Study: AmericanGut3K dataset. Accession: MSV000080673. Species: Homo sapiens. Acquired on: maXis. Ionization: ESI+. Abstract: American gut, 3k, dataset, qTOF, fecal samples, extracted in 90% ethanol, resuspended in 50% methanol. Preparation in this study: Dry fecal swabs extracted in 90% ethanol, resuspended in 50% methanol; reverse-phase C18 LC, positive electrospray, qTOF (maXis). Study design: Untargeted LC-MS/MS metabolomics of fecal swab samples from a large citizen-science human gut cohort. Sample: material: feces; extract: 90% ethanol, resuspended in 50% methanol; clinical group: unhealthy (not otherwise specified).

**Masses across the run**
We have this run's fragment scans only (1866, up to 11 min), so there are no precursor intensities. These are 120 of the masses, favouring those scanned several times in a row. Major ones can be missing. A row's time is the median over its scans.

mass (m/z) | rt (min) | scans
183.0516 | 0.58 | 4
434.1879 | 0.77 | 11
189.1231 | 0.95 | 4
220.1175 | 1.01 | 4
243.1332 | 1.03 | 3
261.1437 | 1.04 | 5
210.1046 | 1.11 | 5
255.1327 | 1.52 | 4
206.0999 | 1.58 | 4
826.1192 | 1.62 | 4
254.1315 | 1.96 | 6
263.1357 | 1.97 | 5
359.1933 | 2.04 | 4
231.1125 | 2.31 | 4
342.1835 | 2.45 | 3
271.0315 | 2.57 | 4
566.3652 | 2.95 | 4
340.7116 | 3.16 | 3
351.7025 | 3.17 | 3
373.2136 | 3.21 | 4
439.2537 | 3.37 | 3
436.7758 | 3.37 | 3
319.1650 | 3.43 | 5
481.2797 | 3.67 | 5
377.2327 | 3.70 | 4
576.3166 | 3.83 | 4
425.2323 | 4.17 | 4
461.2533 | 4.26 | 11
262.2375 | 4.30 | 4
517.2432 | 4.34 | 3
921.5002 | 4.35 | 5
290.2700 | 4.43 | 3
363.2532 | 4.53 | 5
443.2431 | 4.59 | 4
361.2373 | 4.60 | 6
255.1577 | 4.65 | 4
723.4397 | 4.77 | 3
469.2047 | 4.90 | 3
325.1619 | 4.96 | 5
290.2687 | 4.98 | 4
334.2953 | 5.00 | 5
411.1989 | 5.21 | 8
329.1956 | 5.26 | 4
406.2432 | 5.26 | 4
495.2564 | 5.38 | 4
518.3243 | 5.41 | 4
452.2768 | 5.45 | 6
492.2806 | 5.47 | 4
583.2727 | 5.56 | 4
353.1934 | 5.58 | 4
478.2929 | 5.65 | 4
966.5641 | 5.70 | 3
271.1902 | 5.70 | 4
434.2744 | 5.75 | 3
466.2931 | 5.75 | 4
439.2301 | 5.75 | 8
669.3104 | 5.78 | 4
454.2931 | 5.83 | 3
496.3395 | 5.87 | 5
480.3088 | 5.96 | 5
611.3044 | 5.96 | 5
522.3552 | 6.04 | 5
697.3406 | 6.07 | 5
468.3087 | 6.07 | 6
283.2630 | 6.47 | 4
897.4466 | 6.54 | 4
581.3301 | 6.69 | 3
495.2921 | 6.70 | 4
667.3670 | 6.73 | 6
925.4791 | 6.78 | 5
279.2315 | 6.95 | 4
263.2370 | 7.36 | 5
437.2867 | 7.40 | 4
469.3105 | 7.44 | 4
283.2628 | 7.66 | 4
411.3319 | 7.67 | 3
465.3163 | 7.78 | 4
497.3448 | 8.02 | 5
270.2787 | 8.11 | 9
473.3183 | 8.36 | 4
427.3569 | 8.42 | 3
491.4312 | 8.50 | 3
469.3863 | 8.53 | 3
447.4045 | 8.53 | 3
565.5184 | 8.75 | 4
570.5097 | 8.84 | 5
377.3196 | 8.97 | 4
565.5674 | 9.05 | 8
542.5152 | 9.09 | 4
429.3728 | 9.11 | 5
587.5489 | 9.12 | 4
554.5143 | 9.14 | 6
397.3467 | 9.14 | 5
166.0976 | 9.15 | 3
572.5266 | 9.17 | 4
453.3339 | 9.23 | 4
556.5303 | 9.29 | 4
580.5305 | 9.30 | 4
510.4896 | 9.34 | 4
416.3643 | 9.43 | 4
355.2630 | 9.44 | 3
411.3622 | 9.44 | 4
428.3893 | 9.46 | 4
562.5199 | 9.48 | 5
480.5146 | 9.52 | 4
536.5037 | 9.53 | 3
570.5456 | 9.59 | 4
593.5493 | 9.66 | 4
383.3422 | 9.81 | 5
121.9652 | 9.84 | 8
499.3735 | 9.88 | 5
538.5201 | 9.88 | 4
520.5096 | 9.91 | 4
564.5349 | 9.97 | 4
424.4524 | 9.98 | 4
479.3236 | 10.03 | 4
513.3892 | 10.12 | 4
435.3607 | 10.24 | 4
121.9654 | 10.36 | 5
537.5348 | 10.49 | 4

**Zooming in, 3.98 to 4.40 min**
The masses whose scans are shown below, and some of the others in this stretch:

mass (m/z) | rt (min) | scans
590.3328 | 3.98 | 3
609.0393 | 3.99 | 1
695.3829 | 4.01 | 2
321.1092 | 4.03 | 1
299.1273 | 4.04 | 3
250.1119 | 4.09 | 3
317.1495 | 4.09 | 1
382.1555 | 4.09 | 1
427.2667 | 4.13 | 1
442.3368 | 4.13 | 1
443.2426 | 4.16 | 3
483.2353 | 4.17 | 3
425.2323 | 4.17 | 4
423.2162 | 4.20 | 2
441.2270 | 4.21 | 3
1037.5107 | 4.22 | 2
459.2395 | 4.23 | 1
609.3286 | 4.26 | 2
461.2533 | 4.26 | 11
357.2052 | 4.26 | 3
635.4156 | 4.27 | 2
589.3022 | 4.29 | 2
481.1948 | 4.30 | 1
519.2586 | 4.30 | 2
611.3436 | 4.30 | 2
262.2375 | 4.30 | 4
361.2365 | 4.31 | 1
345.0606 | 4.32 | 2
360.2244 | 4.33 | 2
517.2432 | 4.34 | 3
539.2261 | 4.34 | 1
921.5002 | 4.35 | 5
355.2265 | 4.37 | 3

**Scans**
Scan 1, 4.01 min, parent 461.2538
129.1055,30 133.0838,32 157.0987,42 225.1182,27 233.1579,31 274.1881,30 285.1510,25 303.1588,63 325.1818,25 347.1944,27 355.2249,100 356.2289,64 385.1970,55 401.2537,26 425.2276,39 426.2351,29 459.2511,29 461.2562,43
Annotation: Best ion formula, uncertain: C26H37O7+. This scan alone may not settle the call. Some main peaks are unassigned, so the spectrum may be mixed.

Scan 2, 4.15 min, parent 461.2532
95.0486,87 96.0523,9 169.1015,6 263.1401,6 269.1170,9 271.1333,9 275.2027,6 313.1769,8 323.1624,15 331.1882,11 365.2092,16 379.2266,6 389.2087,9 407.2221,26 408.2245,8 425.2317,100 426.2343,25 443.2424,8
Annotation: Composition C26H37O7+; not identified further. This scan alone may not settle the call.
Peak assignments:
- m/z 95.0486 C6H7O+
- m/z 169.1015 C13H13+
- m/z 269.1170 C17H17O3+
- m/z 271.1333 C17H19O3+
- m/z 331.1882 C20H27O4+
- m/z 365.2092 C24H29O3+
- m/z 379.2266 C25H31O3+
- m/z 389.2087 C26H29O3+
- m/z 407.2221 C26H31O4+
- m/z 425.2317 C26H33O5+
- m/z 443.2424 C26H35O6+

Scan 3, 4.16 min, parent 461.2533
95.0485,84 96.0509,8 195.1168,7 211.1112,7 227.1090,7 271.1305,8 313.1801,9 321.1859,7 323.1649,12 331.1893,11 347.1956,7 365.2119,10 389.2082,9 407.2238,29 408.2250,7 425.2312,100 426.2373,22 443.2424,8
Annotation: Composition C26H37O7+; not identified further. This scan alone may not settle the call.
Peak assignments:
- m/z 95.0485 C6H7O+
- m/z 195.1168 C15H15+
- m/z 211.1112 C15H15O+
- m/z 313.1801 C20H25O3+
- m/z 331.1893 C20H27O4+
- m/z 365.2119 C24H29O3+
- m/z 389.2082 C26H29O3+
- m/z 425.2312 C26H33O5+
- m/z 443.2424 C26H35O6+

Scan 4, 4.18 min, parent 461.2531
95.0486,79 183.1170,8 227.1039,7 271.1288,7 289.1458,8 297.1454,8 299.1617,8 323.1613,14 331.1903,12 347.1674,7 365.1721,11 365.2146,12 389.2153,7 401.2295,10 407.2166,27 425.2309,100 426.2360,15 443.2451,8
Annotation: Composition C26H37O7+; not identified further. This scan alone may not settle the call.
Peak assignments:
- m/z 95.0486 C6H7O+
- m/z 183.1170 C14H15+
- m/z 331.1903 C20H27O4+
- m/z 365.1721 C23H25O4+
- m/z 401.2295 C24H33O5+
- m/z 425.2309 C26H33O5+

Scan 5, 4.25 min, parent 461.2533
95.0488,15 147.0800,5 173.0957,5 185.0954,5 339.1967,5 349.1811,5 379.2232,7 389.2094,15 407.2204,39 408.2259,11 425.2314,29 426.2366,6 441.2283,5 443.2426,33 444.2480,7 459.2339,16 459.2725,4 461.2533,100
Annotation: C26H37O7+; most likely C26H36O7 as [M+H]+. No structure assigned.
Peak assignments:
- m/z 95.0488 C6H7O+
- m/z 147.0800 C10H11O+
- m/z 173.0957 C12H13O+
- m/z 185.0954 C13H13O+
- m/z 389.2094 C26H29O3+
- m/z 407.2204 C26H31O4+
- m/z 425.2314 C26H33O5+
- m/z 443.2426 C26H35O6+
- m/z 461.2533 C26H37O7+ (precursor)

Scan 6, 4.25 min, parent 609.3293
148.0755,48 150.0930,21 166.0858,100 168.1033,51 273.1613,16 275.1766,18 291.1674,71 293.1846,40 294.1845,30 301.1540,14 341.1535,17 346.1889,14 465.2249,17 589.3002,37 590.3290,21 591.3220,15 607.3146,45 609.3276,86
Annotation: C33H45N4O7+; most likely C33H44N4O7 as [M+H]+. No structure assigned.
Peak assignments:
- m/z 148.0755 C9H10NO+
- m/z 166.0858 C9H12NO2+
- m/z 293.1846 C16H25N2O3+
- m/z 294.1845 C20H24NO+
- m/z 301.1540 C17H21N2O3+
- m/z 341.1535 C24H21O2+
- m/z 346.1889 C22H24N3O+
- m/z 465.2249 C28H33O6+
- m/z 609.3276 C33H45N4O7+ (precursor)

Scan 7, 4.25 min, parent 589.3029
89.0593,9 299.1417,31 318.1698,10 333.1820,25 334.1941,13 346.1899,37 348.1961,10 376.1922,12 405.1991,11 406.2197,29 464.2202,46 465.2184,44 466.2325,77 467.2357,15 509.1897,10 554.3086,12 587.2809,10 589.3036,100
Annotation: Best ion formula, uncertain: C33H41N4O6+. This scan alone may not settle the call.
Peak assignments:
- m/z 299.1417 C22H19O+
- m/z 318.1698 C18H24NO4+
- m/z 333.1820 C21H23N3O+•
- m/z 346.1899 C22H24N3O+
- m/z 376.1922 C27H24N2+•
- m/z 405.1991 C21H29N2O6+
- m/z 464.2202 C31H30NO3+
- m/z 465.2184 C30H29N2O3+
- m/z 466.2325 C26H32N3O5+
- m/z 589.3036 C33H41N4O6+ (precursor)

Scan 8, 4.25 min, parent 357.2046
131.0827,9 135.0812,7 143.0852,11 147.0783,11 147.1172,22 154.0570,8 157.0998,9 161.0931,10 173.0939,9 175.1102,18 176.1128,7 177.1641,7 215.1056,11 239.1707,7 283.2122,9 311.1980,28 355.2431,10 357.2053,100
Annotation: Composition C22H29O4+; not identified further. This scan alone may not settle the call.

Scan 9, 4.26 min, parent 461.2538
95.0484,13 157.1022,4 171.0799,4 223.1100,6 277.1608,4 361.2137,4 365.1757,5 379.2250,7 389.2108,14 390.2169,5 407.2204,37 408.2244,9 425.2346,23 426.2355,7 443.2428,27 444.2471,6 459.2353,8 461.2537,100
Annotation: C26H37O7+; most likely C26H36O7 as [M+H]+. No structure assigned.
Peak assignments:
- m/z 95.0484 C6H7O+
- m/z 171.0799 C12H11O+
- m/z 223.1100 C16H15O+
- m/z 361.2137 C25H29O2+
- m/z 365.1757 C23H25O4+
- m/z 379.2250 C25H31O3+
- m/z 389.2108 C26H29O3+
- m/z 407.2204 C26H31O4+
- m/z 443.2428 C26H35O6+
- m/z 461.2537 C26H37O7+ (precursor)

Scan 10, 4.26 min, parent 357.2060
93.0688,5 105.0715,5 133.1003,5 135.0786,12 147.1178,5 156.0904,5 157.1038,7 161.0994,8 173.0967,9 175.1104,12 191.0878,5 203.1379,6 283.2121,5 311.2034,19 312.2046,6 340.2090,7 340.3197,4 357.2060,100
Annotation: Best ion formula, uncertain: C22H29O4+.

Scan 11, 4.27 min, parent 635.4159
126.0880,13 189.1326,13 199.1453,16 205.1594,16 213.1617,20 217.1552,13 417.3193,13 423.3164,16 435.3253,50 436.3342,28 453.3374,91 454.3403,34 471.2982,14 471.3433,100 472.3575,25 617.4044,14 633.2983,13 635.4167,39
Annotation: Composition C36H59O9+; not identified further.

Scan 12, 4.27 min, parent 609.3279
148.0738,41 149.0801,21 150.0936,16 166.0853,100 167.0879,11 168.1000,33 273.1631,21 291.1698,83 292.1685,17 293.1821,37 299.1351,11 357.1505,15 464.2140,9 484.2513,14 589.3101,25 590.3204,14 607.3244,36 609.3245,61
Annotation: C33H45N4O7+; most likely C33H44N4O7 as [M+H]+. No structure assigned.
Peak assignments:
- m/z 148.0738 C7H8N4+•
- m/z 149.0801 C6H13O4+
- m/z 166.0853 C9H12NO2+
- m/z 168.1000 C7H12N4O+•
- m/z 273.1631 C21H21+
- m/z 291.1698 C16H23N2O3+
- m/z 292.1685 C20H22NO+
- m/z 293.1821 C11H25N4O5+
- m/z 299.1351 C12H19N4O5+
- m/z 357.1505 C15H23N3O7+•
- m/z 609.3245 C33H45N4O7+ (precursor)

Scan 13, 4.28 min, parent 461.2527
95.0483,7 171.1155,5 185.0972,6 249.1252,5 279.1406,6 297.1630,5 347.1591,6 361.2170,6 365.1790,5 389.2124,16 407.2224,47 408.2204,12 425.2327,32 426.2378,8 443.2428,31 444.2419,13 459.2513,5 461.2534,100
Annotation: Composition C26H37O7+; not identified further. This scan alone may not settle the call.
Peak assignments:
- m/z 95.0483 C6H7O+
- m/z 171.1155 C13H15+
- m/z 297.1630 C23H21+
- m/z 361.2170 C25H29O2+
- m/z 407.2224 C26H31O4+
- m/z 425.2327 C26H33O5+
- m/z 443.2428 C26H35O6+

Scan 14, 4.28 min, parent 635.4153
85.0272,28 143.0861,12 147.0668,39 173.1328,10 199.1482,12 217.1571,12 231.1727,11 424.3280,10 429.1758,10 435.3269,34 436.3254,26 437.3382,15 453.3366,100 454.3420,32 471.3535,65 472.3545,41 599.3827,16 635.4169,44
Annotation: Composition C36H59O9+; not identified further. Class: Prenol lipids.
Peak assignments:
- m/z 85.0272 C4H5O2+
- m/z 143.0861 C11H11+
- m/z 173.1328 C13H17+
- m/z 199.1482 C15H19+
- m/z 217.1571 C15H21O+
- m/z 231.1727 C16H23O+
- m/z 437.3382 C30H45O2+
- m/z 453.3366 C30H45O3+
- m/z 472.3545 C30H48O4+•
- m/z 635.4169 C36H59O9+ (precursor)

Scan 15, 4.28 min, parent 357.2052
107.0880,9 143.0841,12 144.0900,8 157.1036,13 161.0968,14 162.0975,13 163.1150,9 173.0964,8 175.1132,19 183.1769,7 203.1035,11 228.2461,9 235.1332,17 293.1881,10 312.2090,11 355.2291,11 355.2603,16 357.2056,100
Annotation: Best ion formula, uncertain: C22H29O4+.

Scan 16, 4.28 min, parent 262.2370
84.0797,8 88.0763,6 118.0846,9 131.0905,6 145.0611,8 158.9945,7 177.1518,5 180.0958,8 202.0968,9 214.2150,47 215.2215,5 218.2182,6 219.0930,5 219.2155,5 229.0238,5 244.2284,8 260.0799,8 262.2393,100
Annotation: Low-mass fragments fit 88.0763 C4H10NO+. Ranked ion formulas (unconfirmed): C14H32NO3+, score 0.22. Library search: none.

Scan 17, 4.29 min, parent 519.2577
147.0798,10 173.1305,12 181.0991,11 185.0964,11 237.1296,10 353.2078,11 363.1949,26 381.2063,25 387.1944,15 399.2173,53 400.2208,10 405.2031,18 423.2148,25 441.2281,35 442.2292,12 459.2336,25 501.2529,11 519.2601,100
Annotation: Best ion formula, uncertain: C28H39O9+. This scan alone may not settle the call.

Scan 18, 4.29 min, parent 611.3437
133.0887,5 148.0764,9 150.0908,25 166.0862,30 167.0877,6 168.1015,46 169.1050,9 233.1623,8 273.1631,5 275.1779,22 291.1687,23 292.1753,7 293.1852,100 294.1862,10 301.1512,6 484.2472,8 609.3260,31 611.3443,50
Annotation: C33H47N4O7+; most likely C33H46N4O7 as [M+H]+. No structure assigned.
Peak assignments:
- m/z 150.0908 C9H12NO+
- m/z 166.0862 C9H12NO2+
- m/z 168.1015 C9H14NO2+
- m/z 273.1631 C21H21+
- m/z 275.1779 C21H23+
- m/z 291.1687 C16H23N2O3+
- m/z 292.1753 C13H26NO6+
- m/z 293.1852 C16H25N2O3+
- m/z 484.2472 C31H34NO4+
- m/z 611.3443 C33H47N4O7+ (precursor)

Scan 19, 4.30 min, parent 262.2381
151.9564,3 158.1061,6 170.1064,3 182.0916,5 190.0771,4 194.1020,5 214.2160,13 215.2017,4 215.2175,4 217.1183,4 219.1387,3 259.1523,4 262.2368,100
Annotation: Best ion formula, uncertain: C14H32NO3+. This scan alone may not settle the call.

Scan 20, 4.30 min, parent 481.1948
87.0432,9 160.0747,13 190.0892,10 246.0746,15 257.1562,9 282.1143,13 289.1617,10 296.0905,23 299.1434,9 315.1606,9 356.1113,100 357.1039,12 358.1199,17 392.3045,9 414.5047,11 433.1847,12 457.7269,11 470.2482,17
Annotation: Low-mass fragments fit 87.0432 C4H7O2+. No confident formula. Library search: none.

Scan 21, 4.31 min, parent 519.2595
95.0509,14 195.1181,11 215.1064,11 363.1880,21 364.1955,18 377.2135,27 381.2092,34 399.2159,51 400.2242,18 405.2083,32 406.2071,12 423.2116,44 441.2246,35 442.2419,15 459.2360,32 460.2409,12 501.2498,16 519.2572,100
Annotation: Best ion formula, uncertain: C28H39O9+. This scan alone may not settle the call.

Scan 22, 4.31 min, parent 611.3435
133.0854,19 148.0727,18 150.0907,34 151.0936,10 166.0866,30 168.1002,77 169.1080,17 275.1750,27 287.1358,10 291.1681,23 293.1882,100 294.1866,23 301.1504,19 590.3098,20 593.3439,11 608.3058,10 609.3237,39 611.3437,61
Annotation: C33H47N4O7+; most likely C33H46N4O7 as [M+H]+. No structure assigned.
Peak assignments:
- m/z 150.0907 C9H12NO+
- m/z 166.0866 C9H12NO2+
- m/z 168.1002 C7H12N4O+•
- m/z 169.1080 C7H13N4O+
- m/z 275.1750 C16H23N2O2+
- m/z 287.1358 C13H21NO6+•
- m/z 291.1681 C16H23N2O3+
- m/z 293.1882 C21H25O+
- m/z 301.1504 C12H21N4O5+
- m/z 611.3437 C33H47N4O7+ (precursor)

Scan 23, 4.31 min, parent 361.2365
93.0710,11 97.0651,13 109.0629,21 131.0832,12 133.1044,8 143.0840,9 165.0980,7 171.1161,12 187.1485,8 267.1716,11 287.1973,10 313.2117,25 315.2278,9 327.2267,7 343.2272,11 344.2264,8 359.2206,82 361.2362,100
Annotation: C22H33O4+; most likely C22H32O4 as [M+H]+. No structure assigned.

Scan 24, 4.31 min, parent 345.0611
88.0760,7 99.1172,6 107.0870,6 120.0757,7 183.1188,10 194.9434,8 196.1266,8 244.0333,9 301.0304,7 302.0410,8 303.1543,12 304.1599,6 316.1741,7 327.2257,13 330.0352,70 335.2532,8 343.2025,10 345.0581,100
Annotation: Best ion formula, uncertain: C17H13O8+. This scan alone may not settle the call.

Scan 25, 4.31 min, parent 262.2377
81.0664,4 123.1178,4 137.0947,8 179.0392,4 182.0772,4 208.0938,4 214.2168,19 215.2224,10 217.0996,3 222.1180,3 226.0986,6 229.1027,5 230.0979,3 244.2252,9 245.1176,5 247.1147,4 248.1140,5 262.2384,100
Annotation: Best ion formula, uncertain: C14H32NO3+.

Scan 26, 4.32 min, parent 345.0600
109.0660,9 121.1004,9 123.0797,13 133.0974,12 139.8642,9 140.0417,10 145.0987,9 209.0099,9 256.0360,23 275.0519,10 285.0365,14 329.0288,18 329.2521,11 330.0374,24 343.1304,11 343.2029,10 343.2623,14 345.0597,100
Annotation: Best ion formula, uncertain: C17H13O8+.

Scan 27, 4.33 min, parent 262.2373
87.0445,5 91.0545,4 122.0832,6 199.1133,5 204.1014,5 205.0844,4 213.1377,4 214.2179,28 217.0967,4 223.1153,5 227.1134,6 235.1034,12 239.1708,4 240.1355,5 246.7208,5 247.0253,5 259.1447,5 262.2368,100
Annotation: Best ion formula, uncertain: C14H32NO3+. This scan alone may not settle the call.

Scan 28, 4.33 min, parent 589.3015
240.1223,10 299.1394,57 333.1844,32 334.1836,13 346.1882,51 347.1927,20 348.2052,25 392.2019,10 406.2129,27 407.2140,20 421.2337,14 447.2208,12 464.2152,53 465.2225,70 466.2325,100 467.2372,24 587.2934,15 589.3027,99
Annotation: C33H41N4O6+; most likely C33H40N4O6 as [M+H]+. No structure assigned. Class: Tetrapyrroles and derivatives.
Peak assignments:
- m/z 240.1223 C12H18NO4+
- m/z 299.1394 C17H19N2O3+
- m/z 333.1844 C23H25O2+
- m/z 346.1882 C19H26N2O4+•
- m/z 348.2052 C22H26N3O+
- m/z 392.2019 C28H26NO+
- m/z 421.2337 C22H33N2O6+
- m/z 447.2208 C22H31N4O6+
- m/z 464.2152 C26H30N3O5+
- m/z 465.2225 C26H31N3O5+•
- m/z 466.2325 C26H32N3O5+
- m/z 589.3027 C33H41N4O6+ (precursor)

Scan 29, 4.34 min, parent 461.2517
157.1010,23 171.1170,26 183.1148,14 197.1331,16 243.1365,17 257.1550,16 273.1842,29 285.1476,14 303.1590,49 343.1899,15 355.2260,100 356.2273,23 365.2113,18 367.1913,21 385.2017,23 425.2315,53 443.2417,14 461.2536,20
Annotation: C26H37O7+; most likely C26H36O7 as [M+H]+. No structure assigned.
Peak assignments:
- m/z 157.1010 C12H13+
- m/z 171.1170 C13H15+
- m/z 243.1365 C16H19O2+
- m/z 273.1842 C18H25O2+
- m/z 285.1476 C18H21O3+
- m/z 303.1590 C18H23O4+
- m/z 343.1899 C21H27O4+
- m/z 355.2260 C23H31O3+
- m/z 365.2113 C24H29O3+
- m/z 367.1913 C23H27O4+
- m/z 385.2017 C23H29O5+
- m/z 425.2315 C26H33O5+
- m/z 443.2417 C26H35O6+
- m/z 461.2536 C26H37O7+ (precursor)

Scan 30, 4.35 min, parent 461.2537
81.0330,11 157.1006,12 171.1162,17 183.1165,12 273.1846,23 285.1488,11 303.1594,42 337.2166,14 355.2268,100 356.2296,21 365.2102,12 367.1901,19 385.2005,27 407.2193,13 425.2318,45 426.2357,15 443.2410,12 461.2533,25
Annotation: Composition C26H37O7+; not identified further.
Peak assignments:
- m/z 81.0330 C5H5O+
- m/z 157.1006 C12H13+
- m/z 171.1162 C13H15+
- m/z 183.1165 C14H15+
- m/z 273.1846 C18H25O2+
- m/z 285.1488 C18H21O3+
- m/z 303.1594 C18H23O4+
- m/z 337.2166 C23H29O2+
- m/z 355.2268 C23H31O3+
- m/z 365.2102 C24H29O3+
- m/z 367.1901 C23H27O4+
- m/z 385.2005 C23H29O5+
- m/z 407.2193 C26H31O4+
- m/z 425.2318 C26H33O5+
- m/z 443.2410 C26H35O6+
- m/z 461.2533 C26H37O7+ (precursor)

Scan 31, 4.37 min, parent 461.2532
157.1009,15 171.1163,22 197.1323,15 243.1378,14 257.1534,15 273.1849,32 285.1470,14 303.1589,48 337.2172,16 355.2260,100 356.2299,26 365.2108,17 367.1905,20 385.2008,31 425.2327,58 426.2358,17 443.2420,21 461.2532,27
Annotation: Composition C26H37O7+; not identified further.
Peak assignments:
- m/z 157.1009 C12H13+
- m/z 171.1163 C13H15+
- m/z 197.1323 C15H17+
- m/z 243.1378 C16H19O2+
- m/z 257.1534 C17H21O2+
- m/z 273.1849 C18H25O2+
- m/z 285.1470 C18H21O3+
- m/z 303.1589 C18H23O4+
- m/z 355.2260 C23H31O3+
- m/z 365.2108 C24H29O3+
- m/z 367.1905 C23H27O4+
- m/z 385.2008 C23H29O5+
- m/z 425.2327 C26H33O5+
- m/z 443.2420 C26H35O6+
- m/z 461.2532 C26H37O7+ (precursor)

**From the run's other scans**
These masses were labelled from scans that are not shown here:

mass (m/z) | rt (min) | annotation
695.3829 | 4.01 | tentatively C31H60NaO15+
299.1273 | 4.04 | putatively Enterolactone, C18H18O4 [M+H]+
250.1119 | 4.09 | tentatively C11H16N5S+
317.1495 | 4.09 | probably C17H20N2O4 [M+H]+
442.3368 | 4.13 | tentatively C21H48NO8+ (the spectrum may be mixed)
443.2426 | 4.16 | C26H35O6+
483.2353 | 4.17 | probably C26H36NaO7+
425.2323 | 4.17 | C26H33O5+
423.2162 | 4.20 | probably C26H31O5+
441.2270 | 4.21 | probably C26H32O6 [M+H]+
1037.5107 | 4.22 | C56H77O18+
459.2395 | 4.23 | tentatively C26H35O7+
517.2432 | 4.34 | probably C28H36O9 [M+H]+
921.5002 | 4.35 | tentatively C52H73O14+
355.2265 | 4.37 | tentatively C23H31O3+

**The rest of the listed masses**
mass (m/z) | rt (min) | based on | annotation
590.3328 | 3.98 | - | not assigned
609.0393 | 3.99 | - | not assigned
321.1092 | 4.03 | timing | probably [M+Na]+ of the molecule that gives 299.1273 (putatively Enterolactone)
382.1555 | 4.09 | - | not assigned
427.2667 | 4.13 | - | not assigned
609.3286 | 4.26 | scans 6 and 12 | probably C33H44N4O7 [M+H]+
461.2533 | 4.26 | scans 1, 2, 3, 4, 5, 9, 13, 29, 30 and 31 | probably C26H36O7 [M+H]+
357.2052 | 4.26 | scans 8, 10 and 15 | probably C22H29O4+
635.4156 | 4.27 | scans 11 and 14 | probably C36H59O9+
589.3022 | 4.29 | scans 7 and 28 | probably C33H40N4O6 [M+H]+
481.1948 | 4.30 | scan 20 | not assigned
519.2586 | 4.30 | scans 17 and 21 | tentatively C28H39O9+
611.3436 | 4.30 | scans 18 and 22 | probably C33H46N4O7 [M+H]+
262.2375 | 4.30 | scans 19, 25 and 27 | tentatively C14H32NO3+
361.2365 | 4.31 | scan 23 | probably C22H32O4 [M+H]+
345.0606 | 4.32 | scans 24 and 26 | tentatively C17H13O8+
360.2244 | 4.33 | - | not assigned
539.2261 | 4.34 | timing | probably [M+Na]+ of the molecule that gives 517.2432 (C28H36O9)

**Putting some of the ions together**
- At 4.04 min, 2 masses probably come from one molecule, putatively Enterolactone (C18H18O4): 299.1273 [M+H]+ and 321.1092 [M+Na]+.
- At 4.34 min, 2 masses probably come from one molecule, C28H36O9: 517.2432 [M+H]+ and 539.2261 [M+Na]+.